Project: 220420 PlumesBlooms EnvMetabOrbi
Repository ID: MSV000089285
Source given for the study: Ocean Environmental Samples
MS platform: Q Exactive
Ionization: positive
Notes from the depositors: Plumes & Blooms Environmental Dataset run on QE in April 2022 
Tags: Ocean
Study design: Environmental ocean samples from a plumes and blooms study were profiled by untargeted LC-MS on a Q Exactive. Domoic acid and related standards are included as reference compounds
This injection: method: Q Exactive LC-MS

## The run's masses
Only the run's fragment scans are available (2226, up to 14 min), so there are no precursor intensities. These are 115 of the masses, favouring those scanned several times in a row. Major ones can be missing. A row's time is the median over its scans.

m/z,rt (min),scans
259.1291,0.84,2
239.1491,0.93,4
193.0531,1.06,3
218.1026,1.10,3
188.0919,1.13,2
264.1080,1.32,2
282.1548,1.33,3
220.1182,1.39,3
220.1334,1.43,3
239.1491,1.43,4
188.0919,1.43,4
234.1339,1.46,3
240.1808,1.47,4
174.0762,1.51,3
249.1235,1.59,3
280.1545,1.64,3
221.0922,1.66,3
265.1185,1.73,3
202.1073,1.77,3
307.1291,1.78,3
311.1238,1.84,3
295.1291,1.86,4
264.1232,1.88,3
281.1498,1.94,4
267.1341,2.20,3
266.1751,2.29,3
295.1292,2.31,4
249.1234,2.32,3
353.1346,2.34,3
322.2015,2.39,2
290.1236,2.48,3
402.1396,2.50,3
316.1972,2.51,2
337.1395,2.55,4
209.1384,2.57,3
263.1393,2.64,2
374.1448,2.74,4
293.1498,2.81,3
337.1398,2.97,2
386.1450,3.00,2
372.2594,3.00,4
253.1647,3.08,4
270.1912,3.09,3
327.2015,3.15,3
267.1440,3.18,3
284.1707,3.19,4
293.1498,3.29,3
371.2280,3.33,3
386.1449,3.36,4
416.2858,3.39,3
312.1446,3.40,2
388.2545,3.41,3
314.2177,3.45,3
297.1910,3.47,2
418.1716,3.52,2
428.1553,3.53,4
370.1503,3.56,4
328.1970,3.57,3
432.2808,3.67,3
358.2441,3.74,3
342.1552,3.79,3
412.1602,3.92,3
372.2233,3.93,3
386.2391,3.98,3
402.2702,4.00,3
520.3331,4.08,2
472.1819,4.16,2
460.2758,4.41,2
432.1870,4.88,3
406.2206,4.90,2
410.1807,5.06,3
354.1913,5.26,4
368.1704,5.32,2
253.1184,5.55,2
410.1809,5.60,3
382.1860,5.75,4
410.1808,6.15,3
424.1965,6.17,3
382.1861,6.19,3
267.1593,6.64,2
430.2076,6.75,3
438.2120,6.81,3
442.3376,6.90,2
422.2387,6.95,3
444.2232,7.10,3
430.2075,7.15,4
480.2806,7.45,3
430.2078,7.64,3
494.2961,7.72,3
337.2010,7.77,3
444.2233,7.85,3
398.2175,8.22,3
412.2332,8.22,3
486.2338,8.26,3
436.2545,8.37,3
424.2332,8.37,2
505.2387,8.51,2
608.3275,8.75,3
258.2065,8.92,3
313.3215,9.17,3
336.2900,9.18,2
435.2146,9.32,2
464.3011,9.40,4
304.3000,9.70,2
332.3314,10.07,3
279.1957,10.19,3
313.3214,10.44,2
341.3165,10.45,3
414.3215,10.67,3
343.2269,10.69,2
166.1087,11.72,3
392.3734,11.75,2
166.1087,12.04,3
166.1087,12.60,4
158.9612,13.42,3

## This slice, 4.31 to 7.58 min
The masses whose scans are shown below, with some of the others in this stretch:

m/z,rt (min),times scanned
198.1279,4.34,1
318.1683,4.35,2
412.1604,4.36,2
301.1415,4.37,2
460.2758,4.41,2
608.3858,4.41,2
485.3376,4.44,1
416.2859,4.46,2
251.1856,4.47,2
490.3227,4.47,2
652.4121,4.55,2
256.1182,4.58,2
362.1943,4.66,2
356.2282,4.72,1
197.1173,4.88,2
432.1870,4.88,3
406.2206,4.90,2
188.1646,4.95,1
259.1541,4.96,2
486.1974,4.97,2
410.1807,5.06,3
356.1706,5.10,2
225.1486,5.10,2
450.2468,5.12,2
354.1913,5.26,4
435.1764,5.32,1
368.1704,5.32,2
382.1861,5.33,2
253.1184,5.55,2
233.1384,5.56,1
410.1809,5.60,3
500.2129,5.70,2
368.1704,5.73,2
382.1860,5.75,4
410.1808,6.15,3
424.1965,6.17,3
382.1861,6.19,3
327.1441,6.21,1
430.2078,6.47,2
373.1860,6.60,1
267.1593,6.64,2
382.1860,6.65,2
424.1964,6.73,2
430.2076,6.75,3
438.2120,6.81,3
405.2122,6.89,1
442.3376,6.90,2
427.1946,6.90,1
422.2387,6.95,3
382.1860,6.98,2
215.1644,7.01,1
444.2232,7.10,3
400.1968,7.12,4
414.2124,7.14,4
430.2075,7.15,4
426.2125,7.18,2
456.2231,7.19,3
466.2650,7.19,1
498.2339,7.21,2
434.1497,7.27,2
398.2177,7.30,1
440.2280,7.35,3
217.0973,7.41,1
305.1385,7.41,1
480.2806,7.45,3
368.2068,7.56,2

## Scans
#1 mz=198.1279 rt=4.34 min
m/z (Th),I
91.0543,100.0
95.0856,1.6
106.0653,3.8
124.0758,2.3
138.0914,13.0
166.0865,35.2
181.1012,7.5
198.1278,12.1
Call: The ion is C14H16N+. Likely class: Benzene and substituted derivatives.
Peak assignments: m/z 91.0543 C7H7+; m/z 181.1012 C14H13+; m/z 198.1278 C14H16N+ precursor

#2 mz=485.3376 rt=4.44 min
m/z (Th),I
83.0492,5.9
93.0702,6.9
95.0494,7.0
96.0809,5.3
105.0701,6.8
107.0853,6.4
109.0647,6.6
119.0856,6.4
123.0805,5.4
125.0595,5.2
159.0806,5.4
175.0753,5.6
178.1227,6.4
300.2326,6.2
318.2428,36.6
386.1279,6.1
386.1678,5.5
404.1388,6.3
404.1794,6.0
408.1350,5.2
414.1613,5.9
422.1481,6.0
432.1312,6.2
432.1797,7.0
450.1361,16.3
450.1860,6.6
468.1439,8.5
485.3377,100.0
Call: The ion is C29H45N2O4+.
Peak assignments: m/z 83.0492 C5H7O+; m/z 93.0702 C7H9+; m/z 95.0494 C6H7O+; m/z 96.0809 C6H10N+; m/z 105.0701 C8H9+; m/z 107.0853 C8H11+; m/z 109.0647 C7H9O+; m/z 119.0856 C9H11+; m/z 123.0805 C8H11O+; m/z 125.0595 C7H9O2+; m/z 159.0806 C11H11O+; m/z 175.0753 C11H11O2+; m/z 178.1227 C11H16NO+; m/z 300.2326 C20H30NO+; m/z 318.2428 C20H32NO2+; m/z 485.3377 C29H45N2O4+ precursor

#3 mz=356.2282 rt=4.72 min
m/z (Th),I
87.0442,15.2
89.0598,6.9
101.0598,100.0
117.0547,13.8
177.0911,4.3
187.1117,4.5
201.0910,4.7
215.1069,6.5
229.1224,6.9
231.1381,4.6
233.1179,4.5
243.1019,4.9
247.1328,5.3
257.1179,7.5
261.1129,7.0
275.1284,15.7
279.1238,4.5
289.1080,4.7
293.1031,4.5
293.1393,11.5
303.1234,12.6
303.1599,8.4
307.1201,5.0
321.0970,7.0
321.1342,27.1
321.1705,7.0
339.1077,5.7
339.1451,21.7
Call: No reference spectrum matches. No confident formula. Small ions: 117.0547 C5H9O3+, 101.0598 C5H9O2+, 89.0598 C4H9O2+, 87.0442 C4H7O2+.

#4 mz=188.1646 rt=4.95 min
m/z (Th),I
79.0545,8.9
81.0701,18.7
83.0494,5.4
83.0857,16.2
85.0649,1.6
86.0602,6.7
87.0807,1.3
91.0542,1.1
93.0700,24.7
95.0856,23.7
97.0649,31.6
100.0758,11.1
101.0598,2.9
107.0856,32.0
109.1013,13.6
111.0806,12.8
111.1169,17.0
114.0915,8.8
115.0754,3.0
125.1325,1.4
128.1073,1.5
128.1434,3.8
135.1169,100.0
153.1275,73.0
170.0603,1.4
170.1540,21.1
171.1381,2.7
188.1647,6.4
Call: The ion is C10H22NO2+.
Peak assignments: m/z 79.0545 C6H7+; m/z 81.0701 C6H9+; m/z 83.0494 C5H7O+; m/z 83.0857 C6H11+; m/z 86.0602 C4H8NO+; m/z 93.0700 C7H9+; m/z 95.0856 C7H11+; m/z 97.0649 C6H9O+; m/z 100.0758 C5H10NO+; m/z 107.0856 C8H11+; m/z 109.1013 C8H13+; m/z 111.0806 C7H11O+; m/z 111.1169 C8H15+; m/z 114.0915 C6H12NO+; m/z 135.1169 C10H15+; m/z 153.1275 C10H17O+; m/z 170.1540 C10H20NO+; m/z 188.1647 C10H22NO2+ precursor

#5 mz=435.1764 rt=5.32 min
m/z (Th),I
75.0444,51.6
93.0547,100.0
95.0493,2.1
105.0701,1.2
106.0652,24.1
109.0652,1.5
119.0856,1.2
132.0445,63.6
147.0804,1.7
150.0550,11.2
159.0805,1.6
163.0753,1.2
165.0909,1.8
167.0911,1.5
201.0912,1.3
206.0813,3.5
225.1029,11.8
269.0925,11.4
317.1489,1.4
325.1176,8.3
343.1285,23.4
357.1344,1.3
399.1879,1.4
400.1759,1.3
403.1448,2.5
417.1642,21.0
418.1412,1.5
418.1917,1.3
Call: C21H27N2O8+; most likely C21H26N2O8 as [M+H]+. No structure assigned. Likely class: Benzene and substituted derivatives.
Peak assignments: m/z 75.0444 C3H7O2+; m/z 93.0547 C3H9O3+; m/z 106.0652 C7H8N+; m/z 132.0445 C8H6NO+; m/z 150.0550 C8H8NO2+; m/z 225.1029 C14H13N2O+; m/z 269.0925 C15H13N2O3+; m/z 325.1176 C18H17N2O4+; m/z 343.1285 C18H19N2O5+
Ranked candidates for C21H26N2O8 [M+H]+: O=C(Nc1ccc(Cc2ccc(NC(=O)OCC(O)CO)cc2)cc1)OCC(O)CO (in silico) 0.20; O=C(Nc1ccc(Cc2ccc(NC(=O)OC(CO)CO)cc2)cc1)OC(CO)CO 0.03; other 0.77

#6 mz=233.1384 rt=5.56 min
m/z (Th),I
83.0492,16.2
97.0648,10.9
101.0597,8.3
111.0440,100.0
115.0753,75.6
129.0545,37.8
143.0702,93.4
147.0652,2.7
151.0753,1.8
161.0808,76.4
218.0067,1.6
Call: C11H21O5+; most likely C11H20O5 as [M+H]+. No structure assigned.
Peak assignments: m/z 83.0492 C5H7O+; m/z 97.0648 C6H9O+; m/z 101.0597 C5H9O2+; m/z 111.0440 C6H7O2+; m/z 115.0753 C6H11O2+; m/z 129.0545 C6H9O3+; m/z 143.0702 C7H11O3+; m/z 161.0808 C7H13O4+
Ranked candidates for C11H20O5 [M+H]+: 6-O-(4-hydroxybutyl) 1-O-methyl hexanedioate, COC(=O)CCCCC(=O)OCCCCO 0.26; 7-(4-hydroxybutoxy)-7-oxoheptanoic acid, O=C(O)CCCCCC(=O)OCCCCO 0.16; neopentyl glycol adipate, CC(C)(CO)COC(=O)CCCCC(=O)O 0.03; other 0.55

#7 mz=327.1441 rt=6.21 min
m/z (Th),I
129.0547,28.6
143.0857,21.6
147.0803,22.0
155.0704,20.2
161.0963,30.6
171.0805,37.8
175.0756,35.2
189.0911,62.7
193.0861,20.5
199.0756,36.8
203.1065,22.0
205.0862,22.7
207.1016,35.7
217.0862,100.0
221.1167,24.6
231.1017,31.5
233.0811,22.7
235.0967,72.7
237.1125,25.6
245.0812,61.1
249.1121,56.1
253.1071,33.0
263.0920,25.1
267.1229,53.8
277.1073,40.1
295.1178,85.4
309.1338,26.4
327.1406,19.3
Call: The ion is C16H23O7+.
Peak assignments: m/z 129.0547 C6H9O3+; m/z 143.0857 C11H11+; m/z 147.0803 C10H11O+; m/z 155.0704 C8H11O3+; m/z 161.0963 C11H13O+; m/z 171.0805 C12H11O+; m/z 175.0756 C11H11O2+; m/z 189.0911 C12H13O2+; m/z 193.0861 C11H13O3+; m/z 199.0756 C13H11O2+; m/z 203.1065 C13H15O2+; m/z 205.0862 C12H13O3+; m/z 207.1016 C12H15O3+; m/z 217.0862 C13H13O3+; m/z 221.1167 C13H17O3+; m/z 231.1017 C14H15O3+; m/z 233.0811 C13H13O4+; m/z 235.0967 C13H15O4+; m/z 237.1125 C13H17O4+; m/z 245.0812 C14H13O4+; m/z 249.1121 C14H17O4+; m/z 253.1071 C13H17O5+; m/z 263.0920 C14H15O5+; m/z 267.1229 C14H19O5+; m/z 277.1073 C15H17O5+; m/z 295.1178 C15H19O6+; m/z 309.1338 C16H21O6+; m/z 327.1406 C16H23O7+ precursor

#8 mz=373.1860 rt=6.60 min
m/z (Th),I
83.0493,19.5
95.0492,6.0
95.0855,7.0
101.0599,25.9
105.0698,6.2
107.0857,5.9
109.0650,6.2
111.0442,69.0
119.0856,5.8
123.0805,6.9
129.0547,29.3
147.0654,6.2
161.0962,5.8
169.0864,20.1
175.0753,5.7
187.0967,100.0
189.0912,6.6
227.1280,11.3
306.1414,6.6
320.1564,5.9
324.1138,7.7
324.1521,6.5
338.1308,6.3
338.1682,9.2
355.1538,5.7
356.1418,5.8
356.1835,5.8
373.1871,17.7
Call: The ion is C18H29O8+.
Peak assignments: m/z 83.0493 C5H7O+; m/z 95.0492 C6H7O+; m/z 95.0855 C7H11+; m/z 101.0599 C5H9O2+; m/z 105.0698 C8H9+; m/z 107.0857 C8H11+; m/z 109.0650 C7H9O+; m/z 111.0442 C6H7O2+; m/z 119.0856 C9H11+; m/z 123.0805 C8H11O+; m/z 129.0547 C6H9O3+; m/z 147.0654 C6H11O4+; m/z 161.0962 C11H13O+; m/z 169.0864 C9H13O3+; m/z 175.0753 C11H11O2+; m/z 187.0967 C9H15O4+; m/z 189.0912 C12H13O2+; m/z 227.1280 C12H19O4+; m/z 373.1871 C18H29O8+ precursor

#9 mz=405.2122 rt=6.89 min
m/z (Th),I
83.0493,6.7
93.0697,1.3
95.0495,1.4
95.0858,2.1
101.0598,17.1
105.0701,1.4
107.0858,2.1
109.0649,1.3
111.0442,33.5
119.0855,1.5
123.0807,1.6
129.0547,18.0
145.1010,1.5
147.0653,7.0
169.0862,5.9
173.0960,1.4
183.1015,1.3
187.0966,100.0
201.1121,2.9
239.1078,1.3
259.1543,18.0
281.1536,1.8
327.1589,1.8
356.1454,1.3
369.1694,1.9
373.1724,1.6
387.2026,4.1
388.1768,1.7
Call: C19H33O9+; most likely C19H32O9 as [M+H]+. No structure assigned.
Peak assignments: m/z 83.0493 C5H7O+; m/z 101.0598 C5H9O2+; m/z 111.0442 C6H7O2+; m/z 129.0547 C6H9O3+; m/z 147.0653 C6H11O4+; m/z 169.0862 C9H13O3+; m/z 187.0966 C9H15O4+; m/z 259.1543 C13H23O5+; m/z 387.2026 C19H31O8+

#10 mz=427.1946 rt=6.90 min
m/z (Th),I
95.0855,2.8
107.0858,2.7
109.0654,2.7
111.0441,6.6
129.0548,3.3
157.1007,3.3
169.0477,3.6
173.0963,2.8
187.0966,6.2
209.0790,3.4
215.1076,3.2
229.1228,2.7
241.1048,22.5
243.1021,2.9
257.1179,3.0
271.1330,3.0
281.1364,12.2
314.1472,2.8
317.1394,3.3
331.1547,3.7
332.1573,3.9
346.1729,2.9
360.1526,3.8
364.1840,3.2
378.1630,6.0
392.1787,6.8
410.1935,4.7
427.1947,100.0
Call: Elutes with scan 9, and the two masses fit one molecule, C19H32O9, as [M+H]+ there and [M+Na]+ here. So this ion is probably C19H32NaO9+.
Peak assignments: m/z 95.0855 C7H11+; m/z 107.0858 C8H11+; m/z 109.0654 C7H9O+; m/z 111.0441 C6H7O2+; m/z 129.0548 C6H9O3+; m/z 157.1007 C12H13+; m/z 169.0477 C6H10NaO4+; m/z 173.0963 C12H13O+; m/z 187.0966 C9H15O4+; m/z 209.0790 C9H14NaO4+; m/z 215.1076 C14H15O2+; m/z 229.1228 C15H17O2+; m/z 241.1048 C10H18NaO5+; m/z 257.1179 C16H17O3+; m/z 271.1330 C17H19O3+; m/z 281.1364 C13H22NaO5+; m/z 317.1394 C18H21O5+; m/z 331.1547 C19H23O5+; m/z 427.1947 C19H32NaO9+ precursor

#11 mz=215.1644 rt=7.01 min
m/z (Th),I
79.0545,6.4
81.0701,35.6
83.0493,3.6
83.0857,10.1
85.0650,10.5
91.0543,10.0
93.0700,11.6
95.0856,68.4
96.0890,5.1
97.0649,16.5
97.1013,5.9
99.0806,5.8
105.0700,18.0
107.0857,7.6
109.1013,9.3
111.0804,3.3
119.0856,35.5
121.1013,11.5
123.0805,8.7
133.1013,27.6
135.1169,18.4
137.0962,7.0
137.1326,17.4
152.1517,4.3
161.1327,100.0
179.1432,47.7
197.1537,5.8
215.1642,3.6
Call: The ion is C12H23O3+.
Peak assignments: m/z 79.0545 C6H7+; m/z 81.0701 C6H9+; m/z 83.0857 C6H11+; m/z 85.0650 C5H9O+; m/z 91.0543 C7H7+; m/z 93.0700 C7H9+; m/z 95.0856 C7H11+; m/z 97.0649 C6H9O+; m/z 97.1013 C7H13+; m/z 99.0806 C6H11O+; m/z 105.0700 C8H9+; m/z 107.0857 C8H11+; m/z 109.1013 C8H13+; m/z 119.0856 C9H11+; m/z 121.1013 C9H13+; m/z 133.1013 C10H13+; m/z 135.1169 C10H15+; m/z 137.0962 C9H13O+; m/z 137.1326 C10H17+; m/z 161.1327 C12H17+; m/z 179.1432 C12H19O+; m/z 197.1537 C12H21O2+; m/z 215.1642 C12H23O3+ precursor

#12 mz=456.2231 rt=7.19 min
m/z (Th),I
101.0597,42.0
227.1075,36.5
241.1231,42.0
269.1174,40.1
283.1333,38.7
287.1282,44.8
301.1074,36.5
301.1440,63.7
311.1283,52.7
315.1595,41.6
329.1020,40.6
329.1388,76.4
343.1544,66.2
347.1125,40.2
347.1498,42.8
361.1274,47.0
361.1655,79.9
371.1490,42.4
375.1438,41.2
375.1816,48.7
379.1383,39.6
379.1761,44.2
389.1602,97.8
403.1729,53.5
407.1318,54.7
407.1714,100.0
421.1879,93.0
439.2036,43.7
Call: C22H34NO9+; most likely C22H30O9 as [M+NH4]+. No structure assigned.
Peak assignments: m/z 101.0597 C5H9O2+; m/z 227.1075 C15H15O2+; m/z 241.1231 C16H17O2+; m/z 311.1283 C19H19O4+; m/z 315.1595 C19H23O4+; m/z 329.1388 C19H21O5+; m/z 343.1544 C20H23O5+; m/z 347.1498 C19H23O6+; m/z 361.1274 C19H21O7+; m/z 361.1655 C20H25O6+; m/z 371.1490 C21H23O6+; m/z 375.1438 C20H23O7+; m/z 375.1816 C21H27O6+; m/z 379.1383 C19H23O8+; m/z 379.1761 C20H27O7+; m/z 389.1602 C21H25O7+; m/z 407.1714 C21H27O8+

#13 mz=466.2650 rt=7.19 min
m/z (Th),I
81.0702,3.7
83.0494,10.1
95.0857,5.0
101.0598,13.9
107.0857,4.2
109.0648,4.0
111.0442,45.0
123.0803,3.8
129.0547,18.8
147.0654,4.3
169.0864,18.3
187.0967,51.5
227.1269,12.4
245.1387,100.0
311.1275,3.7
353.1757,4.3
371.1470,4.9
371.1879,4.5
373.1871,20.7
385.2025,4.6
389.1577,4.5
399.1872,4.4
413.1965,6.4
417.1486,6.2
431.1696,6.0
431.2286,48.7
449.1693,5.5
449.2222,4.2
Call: C21H40NO10+; most likely C21H36O10 as [M+NH4]+. No structure assigned.
Peak assignments: m/z 83.0494 C5H7O+; m/z 95.0857 C7H11+; m/z 101.0598 C5H9O2+; m/z 107.0857 C8H11+; m/z 109.0648 C7H9O+; m/z 111.0442 C6H7O2+; m/z 129.0547 C6H9O3+; m/z 147.0654 C6H11O4+; m/z 169.0864 C9H13O3+; m/z 187.0967 C9H15O4+; m/z 245.1387 C12H21O5+; m/z 373.1871 C18H29O8+; m/z 431.2286 C21H35O9+

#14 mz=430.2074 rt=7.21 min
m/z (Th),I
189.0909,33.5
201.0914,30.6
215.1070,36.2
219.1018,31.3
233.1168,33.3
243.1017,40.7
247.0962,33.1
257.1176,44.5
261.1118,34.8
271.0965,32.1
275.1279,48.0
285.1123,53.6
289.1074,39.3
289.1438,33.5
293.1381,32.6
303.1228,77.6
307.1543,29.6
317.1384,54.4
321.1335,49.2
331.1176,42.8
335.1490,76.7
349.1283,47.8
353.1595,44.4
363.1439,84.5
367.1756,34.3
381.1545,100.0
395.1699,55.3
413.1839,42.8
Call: C20H32NO9+; most likely C20H28O9 as [M+NH4]+. No structure assigned.
Peak assignments: m/z 189.0909 C12H13O2+; m/z 201.0914 C13H13O2+; m/z 215.1070 C14H15O2+; m/z 219.1018 C13H15O3+; m/z 233.1168 C14H17O3+; m/z 285.1123 C17H17O4+; m/z 289.1438 C17H21O4+; m/z 293.1381 C16H21O5+; m/z 303.1228 C17H19O5+; m/z 307.1543 C17H23O5+; m/z 317.1384 C18H21O5+; m/z 321.1335 C17H21O6+; m/z 331.1176 C18H19O6+; m/z 335.1490 C18H23O6+; m/z 349.1283 C18H21O7+; m/z 353.1595 C18H25O7+; m/z 363.1439 C19H23O7+; m/z 367.1756 C19H27O7+; m/z 381.1545 C19H25O8+; m/z 395.1699 C20H27O8+

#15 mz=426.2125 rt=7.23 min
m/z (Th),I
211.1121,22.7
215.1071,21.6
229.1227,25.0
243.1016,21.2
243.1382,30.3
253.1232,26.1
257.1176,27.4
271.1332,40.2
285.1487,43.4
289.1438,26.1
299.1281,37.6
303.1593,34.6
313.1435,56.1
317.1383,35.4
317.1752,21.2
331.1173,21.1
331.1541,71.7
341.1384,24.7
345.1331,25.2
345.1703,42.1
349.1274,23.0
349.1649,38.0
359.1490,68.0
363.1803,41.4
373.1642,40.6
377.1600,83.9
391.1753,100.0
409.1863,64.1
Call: C21H32NO8+; most likely C21H28O8 as [M+NH4]+. No structure assigned.
Peak assignments: m/z 211.1121 C15H15O+; m/z 215.1071 C14H15O2+; m/z 229.1227 C15H17O2+; m/z 243.1382 C16H19O2+; m/z 285.1487 C18H21O3+; m/z 289.1438 C17H21O4+; m/z 299.1281 C18H19O4+; m/z 303.1593 C18H23O4+; m/z 313.1435 C19H21O4+; m/z 317.1383 C18H21O5+; m/z 317.1752 C19H25O4+; m/z 331.1173 C18H19O6+; m/z 331.1541 C19H23O5+; m/z 341.1384 C20H21O5+; m/z 345.1331 C19H21O6+; m/z 345.1703 C20H25O5+; m/z 349.1649 C19H25O6+; m/z 359.1490 C20H23O6+; m/z 363.1803 C20H27O6+; m/z 373.1642 C21H25O6+; m/z 377.1600 C20H25O7+; m/z 391.1753 C21H27O7+; m/z 409.1863 C21H29O8+

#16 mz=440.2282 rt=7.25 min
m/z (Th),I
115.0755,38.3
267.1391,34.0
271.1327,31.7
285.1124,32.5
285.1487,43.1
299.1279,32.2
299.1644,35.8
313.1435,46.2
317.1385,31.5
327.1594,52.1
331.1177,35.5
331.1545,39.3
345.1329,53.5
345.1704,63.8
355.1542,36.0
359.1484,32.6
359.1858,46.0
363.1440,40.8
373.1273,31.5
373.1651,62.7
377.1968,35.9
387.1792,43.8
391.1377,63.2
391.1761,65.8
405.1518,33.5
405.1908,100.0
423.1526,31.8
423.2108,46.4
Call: C22H34NO8+; most likely C22H30O8 as [M+NH4]+. No structure assigned.
Peak assignments: m/z 115.0755 C6H11O2+; m/z 299.1644 C19H23O3+; m/z 313.1435 C19H21O4+; m/z 327.1594 C20H23O4+; m/z 331.1545 C19H23O5+; m/z 345.1329 C19H21O6+; m/z 345.1704 C20H25O5+; m/z 355.1542 C21H23O5+; m/z 359.1484 C20H23O6+; m/z 359.1858 C21H27O5+; m/z 363.1440 C19H23O7+; m/z 373.1651 C21H25O6+; m/z 377.1968 C21H29O6+; m/z 391.1761 C21H27O7+; m/z 405.1908 C22H29O7+

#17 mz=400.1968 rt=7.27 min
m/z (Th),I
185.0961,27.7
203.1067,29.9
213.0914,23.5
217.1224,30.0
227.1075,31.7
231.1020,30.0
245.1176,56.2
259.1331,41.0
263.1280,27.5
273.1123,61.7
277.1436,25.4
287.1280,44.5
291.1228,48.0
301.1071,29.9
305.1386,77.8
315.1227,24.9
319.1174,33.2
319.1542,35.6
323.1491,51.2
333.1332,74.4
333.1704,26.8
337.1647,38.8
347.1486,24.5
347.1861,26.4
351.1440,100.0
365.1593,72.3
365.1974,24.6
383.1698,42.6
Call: C19H30NO8+; most likely C19H26O8 as [M+NH4]+. No structure assigned.
Peak assignments: m/z 185.0961 C13H13O+; m/z 203.1067 C13H15O2+; m/z 213.0914 C14H13O2+; m/z 217.1224 C14H17O2+; m/z 259.1331 C16H19O3+; m/z 263.1280 C15H19O4+; m/z 273.1123 C16H17O4+; m/z 277.1436 C16H21O4+; m/z 287.1280 C17H19O4+; m/z 291.1228 C16H19O5+; m/z 301.1071 C17H17O5+; m/z 305.1386 C17H21O5+; m/z 315.1227 C18H19O5+; m/z 319.1174 C17H19O6+; m/z 319.1542 C18H23O5+; m/z 323.1491 C17H23O6+; m/z 333.1332 C18H21O6+; m/z 337.1647 C18H25O6+; m/z 347.1486 C19H23O6+; m/z 351.1440 C18H23O7+; m/z 365.1593 C19H25O7+; m/z 383.1698 C19H27O8+

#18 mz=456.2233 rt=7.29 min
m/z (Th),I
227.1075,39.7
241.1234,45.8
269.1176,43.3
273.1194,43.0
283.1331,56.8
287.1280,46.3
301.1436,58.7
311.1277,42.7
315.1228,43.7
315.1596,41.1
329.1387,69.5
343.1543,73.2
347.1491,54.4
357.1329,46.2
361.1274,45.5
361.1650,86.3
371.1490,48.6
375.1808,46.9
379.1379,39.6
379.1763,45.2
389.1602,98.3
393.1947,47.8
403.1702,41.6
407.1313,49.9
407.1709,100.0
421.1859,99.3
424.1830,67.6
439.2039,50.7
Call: The ion is C22H34NO9+.
Peak assignments: m/z 227.1075 C15H15O2+; m/z 241.1234 C16H17O2+; m/z 311.1277 C19H19O4+; m/z 315.1596 C19H23O4+; m/z 329.1387 C19H21O5+; m/z 343.1543 C20H23O5+; m/z 347.1491 C19H23O6+; m/z 357.1329 C20H21O6+; m/z 361.1650 C20H25O6+; m/z 371.1490 C21H23O6+; m/z 375.1808 C21H27O6+; m/z 379.1763 C20H27O7+; m/z 389.1602 C21H25O7+; m/z 407.1709 C21H27O8+; m/z 421.1859 C22H29O8+

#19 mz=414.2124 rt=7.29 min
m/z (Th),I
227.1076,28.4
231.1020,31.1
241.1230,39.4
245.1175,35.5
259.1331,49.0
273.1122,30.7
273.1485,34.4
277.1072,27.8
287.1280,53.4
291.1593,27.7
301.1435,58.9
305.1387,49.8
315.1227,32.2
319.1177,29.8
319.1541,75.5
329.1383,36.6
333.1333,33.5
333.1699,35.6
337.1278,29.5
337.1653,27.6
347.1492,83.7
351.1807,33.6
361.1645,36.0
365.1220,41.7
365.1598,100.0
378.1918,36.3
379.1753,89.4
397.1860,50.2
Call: The ion is C20H32NO8+.
Peak assignments: m/z 227.1076 C15H15O2+; m/z 273.1485 C17H21O3+; m/z 287.1280 C17H19O4+; m/z 291.1593 C17H23O4+; m/z 301.1435 C18H21O4+; m/z 305.1387 C17H21O5+; m/z 315.1227 C18H19O5+; m/z 319.1177 C17H19O6+; m/z 319.1541 C18H23O5+; m/z 329.1383 C19H21O5+; m/z 333.1333 C18H21O6+; m/z 333.1699 C19H25O5+; m/z 337.1278 C17H21O7+; m/z 337.1653 C18H25O6+; m/z 347.1492 C19H23O6+; m/z 351.1807 C19H27O6+; m/z 361.1645 C20H25O6+; m/z 365.1598 C19H25O7+; m/z 378.1918 C20H28NO6+; m/z 379.1753 C20H27O7+; m/z 397.1860 C20H29O8+

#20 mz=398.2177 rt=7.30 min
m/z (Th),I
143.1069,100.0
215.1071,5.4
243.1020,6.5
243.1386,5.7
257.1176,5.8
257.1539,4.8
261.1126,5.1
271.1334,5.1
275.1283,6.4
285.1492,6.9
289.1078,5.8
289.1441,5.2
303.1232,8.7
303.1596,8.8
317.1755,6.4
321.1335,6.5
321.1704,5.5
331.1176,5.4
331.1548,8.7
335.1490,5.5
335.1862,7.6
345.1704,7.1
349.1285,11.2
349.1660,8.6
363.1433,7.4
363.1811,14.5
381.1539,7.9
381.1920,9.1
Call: C20H32NO7+; most likely C20H28O7 as [M+NH4]+. No structure assigned.
Peak assignments: m/z 143.1069 C8H15O2+; m/z 215.1071 C14H15O2+; m/z 257.1539 C17H21O2+; m/z 271.1334 C17H19O3+; m/z 285.1492 C18H21O3+; m/z 289.1441 C17H21O4+; m/z 303.1232 C17H19O5+; m/z 303.1596 C18H23O4+; m/z 317.1755 C19H25O4+; m/z 321.1335 C17H21O6+; m/z 321.1704 C18H25O5+; m/z 331.1548 C19H23O5+; m/z 335.1490 C18H23O6+; m/z 335.1862 C19H27O5+; m/z 345.1704 C20H25O5+; m/z 349.1660 C19H25O6+; m/z 363.1811 C20H27O6+; m/z 381.1920 C20H29O7+

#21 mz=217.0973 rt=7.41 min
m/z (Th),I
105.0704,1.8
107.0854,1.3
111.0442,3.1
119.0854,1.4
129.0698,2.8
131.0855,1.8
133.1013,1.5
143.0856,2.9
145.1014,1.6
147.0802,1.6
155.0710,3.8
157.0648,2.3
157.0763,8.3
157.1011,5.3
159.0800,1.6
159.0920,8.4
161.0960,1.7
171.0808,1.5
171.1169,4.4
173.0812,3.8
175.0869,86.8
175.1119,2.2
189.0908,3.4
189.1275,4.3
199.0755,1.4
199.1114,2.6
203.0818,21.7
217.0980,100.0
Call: C12H13N2O2+; most likely C12H12N2O2 as [M+H]+. No structure assigned. Likely class: Diazanaphthalenes.
Peak assignments: m/z 157.0763 C10H9N2+; m/z 159.0920 C10H11N2+; m/z 175.0869 C10H11N2O+; m/z 203.0818 C11H11N2O2+; m/z 217.0980 C12H13N2O2+ precursor

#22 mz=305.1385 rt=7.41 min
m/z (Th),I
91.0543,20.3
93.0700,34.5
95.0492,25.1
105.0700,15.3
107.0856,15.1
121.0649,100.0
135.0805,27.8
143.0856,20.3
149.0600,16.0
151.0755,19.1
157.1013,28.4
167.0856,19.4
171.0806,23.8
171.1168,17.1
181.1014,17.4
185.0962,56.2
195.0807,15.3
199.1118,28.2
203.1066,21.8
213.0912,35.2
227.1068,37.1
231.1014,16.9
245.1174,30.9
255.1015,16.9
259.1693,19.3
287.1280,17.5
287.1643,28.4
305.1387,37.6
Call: The ion is C17H21O5+.
Peak assignments: m/z 91.0543 C7H7+; m/z 93.0700 C7H9+; m/z 95.0492 C6H7O+; m/z 105.0700 C8H9+; m/z 107.0856 C8H11+; m/z 121.0649 C8H9O+; m/z 135.0805 C9H11O+; m/z 143.0856 C11H11+; m/z 149.0600 C9H9O2+; m/z 151.0755 C9H11O2+; m/z 157.1013 C12H13+; m/z 167.0856 C13H11+; m/z 171.0806 C12H11O+; m/z 171.1168 C13H15+; m/z 181.1014 C14H13+; m/z 185.0962 C13H13O+; m/z 195.0807 C14H11O+; m/z 199.1118 C14H15O+; m/z 203.1066 C13H15O2+; m/z 213.0912 C14H13O2+; m/z 227.1068 C15H15O2+; m/z 231.1014 C14H15O3+; m/z 245.1174 C15H17O3+; m/z 255.1015 C16H15O3+; m/z 287.1280 C17H19O4+; m/z 305.1387 C17H21O5+ precursor

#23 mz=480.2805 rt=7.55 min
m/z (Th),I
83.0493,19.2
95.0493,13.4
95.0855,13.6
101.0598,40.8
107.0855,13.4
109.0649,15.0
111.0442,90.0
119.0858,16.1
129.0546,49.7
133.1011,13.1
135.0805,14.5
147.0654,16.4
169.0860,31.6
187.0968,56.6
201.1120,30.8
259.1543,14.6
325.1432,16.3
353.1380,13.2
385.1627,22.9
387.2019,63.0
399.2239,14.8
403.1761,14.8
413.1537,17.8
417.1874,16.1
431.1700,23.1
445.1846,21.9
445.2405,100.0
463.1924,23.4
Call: C22H42NO10+; most likely C22H38O10 as [M+NH4]+. No structure assigned.
Peak assignments: m/z 83.0493 C5H7O+; m/z 95.0493 C6H7O+; m/z 95.0855 C7H11+; m/z 101.0598 C5H9O2+; m/z 107.0855 C8H11+; m/z 109.0649 C7H9O+; m/z 111.0442 C6H7O2+; m/z 119.0858 C9H11+; m/z 129.0546 C6H9O3+; m/z 133.1011 C10H13+; m/z 135.0805 C9H11O+; m/z 147.0654 C6H11O4+; m/z 169.0860 C9H13O3+; m/z 187.0968 C9H15O4+; m/z 201.1120 C10H17O4+; m/z 259.1543 C13H23O5+; m/z 387.2019 C19H31O8+; m/z 399.2239 C17H35O10+

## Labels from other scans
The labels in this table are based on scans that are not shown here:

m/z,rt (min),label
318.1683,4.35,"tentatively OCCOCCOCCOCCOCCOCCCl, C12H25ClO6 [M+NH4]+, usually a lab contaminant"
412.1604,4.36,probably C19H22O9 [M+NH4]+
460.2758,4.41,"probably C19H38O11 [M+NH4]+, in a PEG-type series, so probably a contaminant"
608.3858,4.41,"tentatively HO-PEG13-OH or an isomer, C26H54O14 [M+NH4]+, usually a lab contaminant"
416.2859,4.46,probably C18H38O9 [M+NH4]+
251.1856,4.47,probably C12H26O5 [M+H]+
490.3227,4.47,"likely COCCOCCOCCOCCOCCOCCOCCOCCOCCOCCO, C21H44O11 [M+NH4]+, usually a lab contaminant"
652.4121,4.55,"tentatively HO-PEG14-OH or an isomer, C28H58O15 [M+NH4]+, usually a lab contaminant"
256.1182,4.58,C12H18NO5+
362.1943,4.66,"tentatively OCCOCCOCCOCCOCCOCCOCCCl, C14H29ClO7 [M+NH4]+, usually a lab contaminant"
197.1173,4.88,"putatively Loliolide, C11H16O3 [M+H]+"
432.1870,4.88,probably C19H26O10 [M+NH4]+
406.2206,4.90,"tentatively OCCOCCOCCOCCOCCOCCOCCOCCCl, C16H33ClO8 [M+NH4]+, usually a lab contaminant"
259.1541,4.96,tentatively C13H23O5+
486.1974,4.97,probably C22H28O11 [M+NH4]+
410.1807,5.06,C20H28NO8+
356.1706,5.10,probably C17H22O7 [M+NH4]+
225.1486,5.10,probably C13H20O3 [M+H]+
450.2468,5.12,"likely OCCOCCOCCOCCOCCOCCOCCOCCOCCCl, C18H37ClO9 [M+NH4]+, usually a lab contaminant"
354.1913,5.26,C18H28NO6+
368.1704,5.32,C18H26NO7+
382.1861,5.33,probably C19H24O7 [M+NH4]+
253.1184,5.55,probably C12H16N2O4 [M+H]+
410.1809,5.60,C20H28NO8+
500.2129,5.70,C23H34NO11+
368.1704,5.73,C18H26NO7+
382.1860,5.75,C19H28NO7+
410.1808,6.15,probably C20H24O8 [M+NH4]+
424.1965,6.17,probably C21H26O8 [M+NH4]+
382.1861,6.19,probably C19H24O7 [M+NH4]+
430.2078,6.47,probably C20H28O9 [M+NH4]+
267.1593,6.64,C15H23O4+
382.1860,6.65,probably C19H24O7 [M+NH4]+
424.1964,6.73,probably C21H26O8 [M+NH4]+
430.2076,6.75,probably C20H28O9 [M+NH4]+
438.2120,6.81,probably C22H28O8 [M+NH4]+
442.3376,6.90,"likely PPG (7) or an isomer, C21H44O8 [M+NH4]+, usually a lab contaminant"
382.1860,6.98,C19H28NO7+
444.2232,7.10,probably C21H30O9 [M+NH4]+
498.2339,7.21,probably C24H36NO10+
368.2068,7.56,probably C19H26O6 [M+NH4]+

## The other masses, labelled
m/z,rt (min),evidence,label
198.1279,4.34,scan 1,C14H16N+
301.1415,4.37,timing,"probably [M+H]+ of the molecule that gives 318.1683 (tentatively OCCOCCOCCOCCOCCOCCCl), usually a lab contaminant"
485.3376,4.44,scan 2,C29H45N2O4+
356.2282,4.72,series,"probably a PEG-type polymer or detergent, in a series with steps of C2H4O"
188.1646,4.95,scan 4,C10H22NO2+
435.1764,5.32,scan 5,probably C21H26N2O8 [M+H]+
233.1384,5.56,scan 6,probably C11H20O5 [M+H]+
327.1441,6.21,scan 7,C16H23O7+
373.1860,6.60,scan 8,C18H29O8+
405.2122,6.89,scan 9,probably C19H32O9 [M+H]+
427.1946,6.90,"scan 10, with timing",probably [M+Na]+ of the molecule that gives 405.2122 (C19H32O9)
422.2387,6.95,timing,probably [M+NH4]+ of the molecule that gives 405.2122 (C19H32O9)
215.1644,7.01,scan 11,C12H23O3+
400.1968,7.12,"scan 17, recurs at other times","probably C19H26O8 [M+NH4]+ (perhaps background, or a peak's tail)"
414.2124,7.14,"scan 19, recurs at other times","C20H32NO8+ (perhaps background, or a peak's tail)"
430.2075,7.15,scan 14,probably C20H28O9 [M+NH4]+
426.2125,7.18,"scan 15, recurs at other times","probably C21H28O8 [M+NH4]+ (perhaps background, or a peak's tail)"
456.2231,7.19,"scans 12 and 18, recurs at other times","probably C22H30O9 [M+NH4]+ (perhaps background, or a peak's tail)"
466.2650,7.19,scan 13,probably C21H36O10 [M+NH4]+
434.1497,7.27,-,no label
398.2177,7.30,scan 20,probably C20H28O7 [M+NH4]+
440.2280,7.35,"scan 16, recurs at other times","probably C22H30O8 [M+NH4]+ (perhaps background, or a peak's tail)"
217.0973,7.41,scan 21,probably C12H12N2O2 [M+H]+
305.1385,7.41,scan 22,C17H21O5+
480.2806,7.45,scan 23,probably C22H38O10 [M+NH4]+

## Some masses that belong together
- At 4.35 min, 2 masses probably come from one molecule, tentatively OCCOCCOCCOCCOCCOCCCl (C12H25ClO6), usually a lab contaminant: 318.1683 [M+NH4]+ and 301.1415 [M+H]+.
- At 6.89 min, 3 masses probably come from one molecule, C19H32O9: 405.2122 [M+H]+, 427.1946 [M+Na]+ and 422.2387 [M+NH4]+.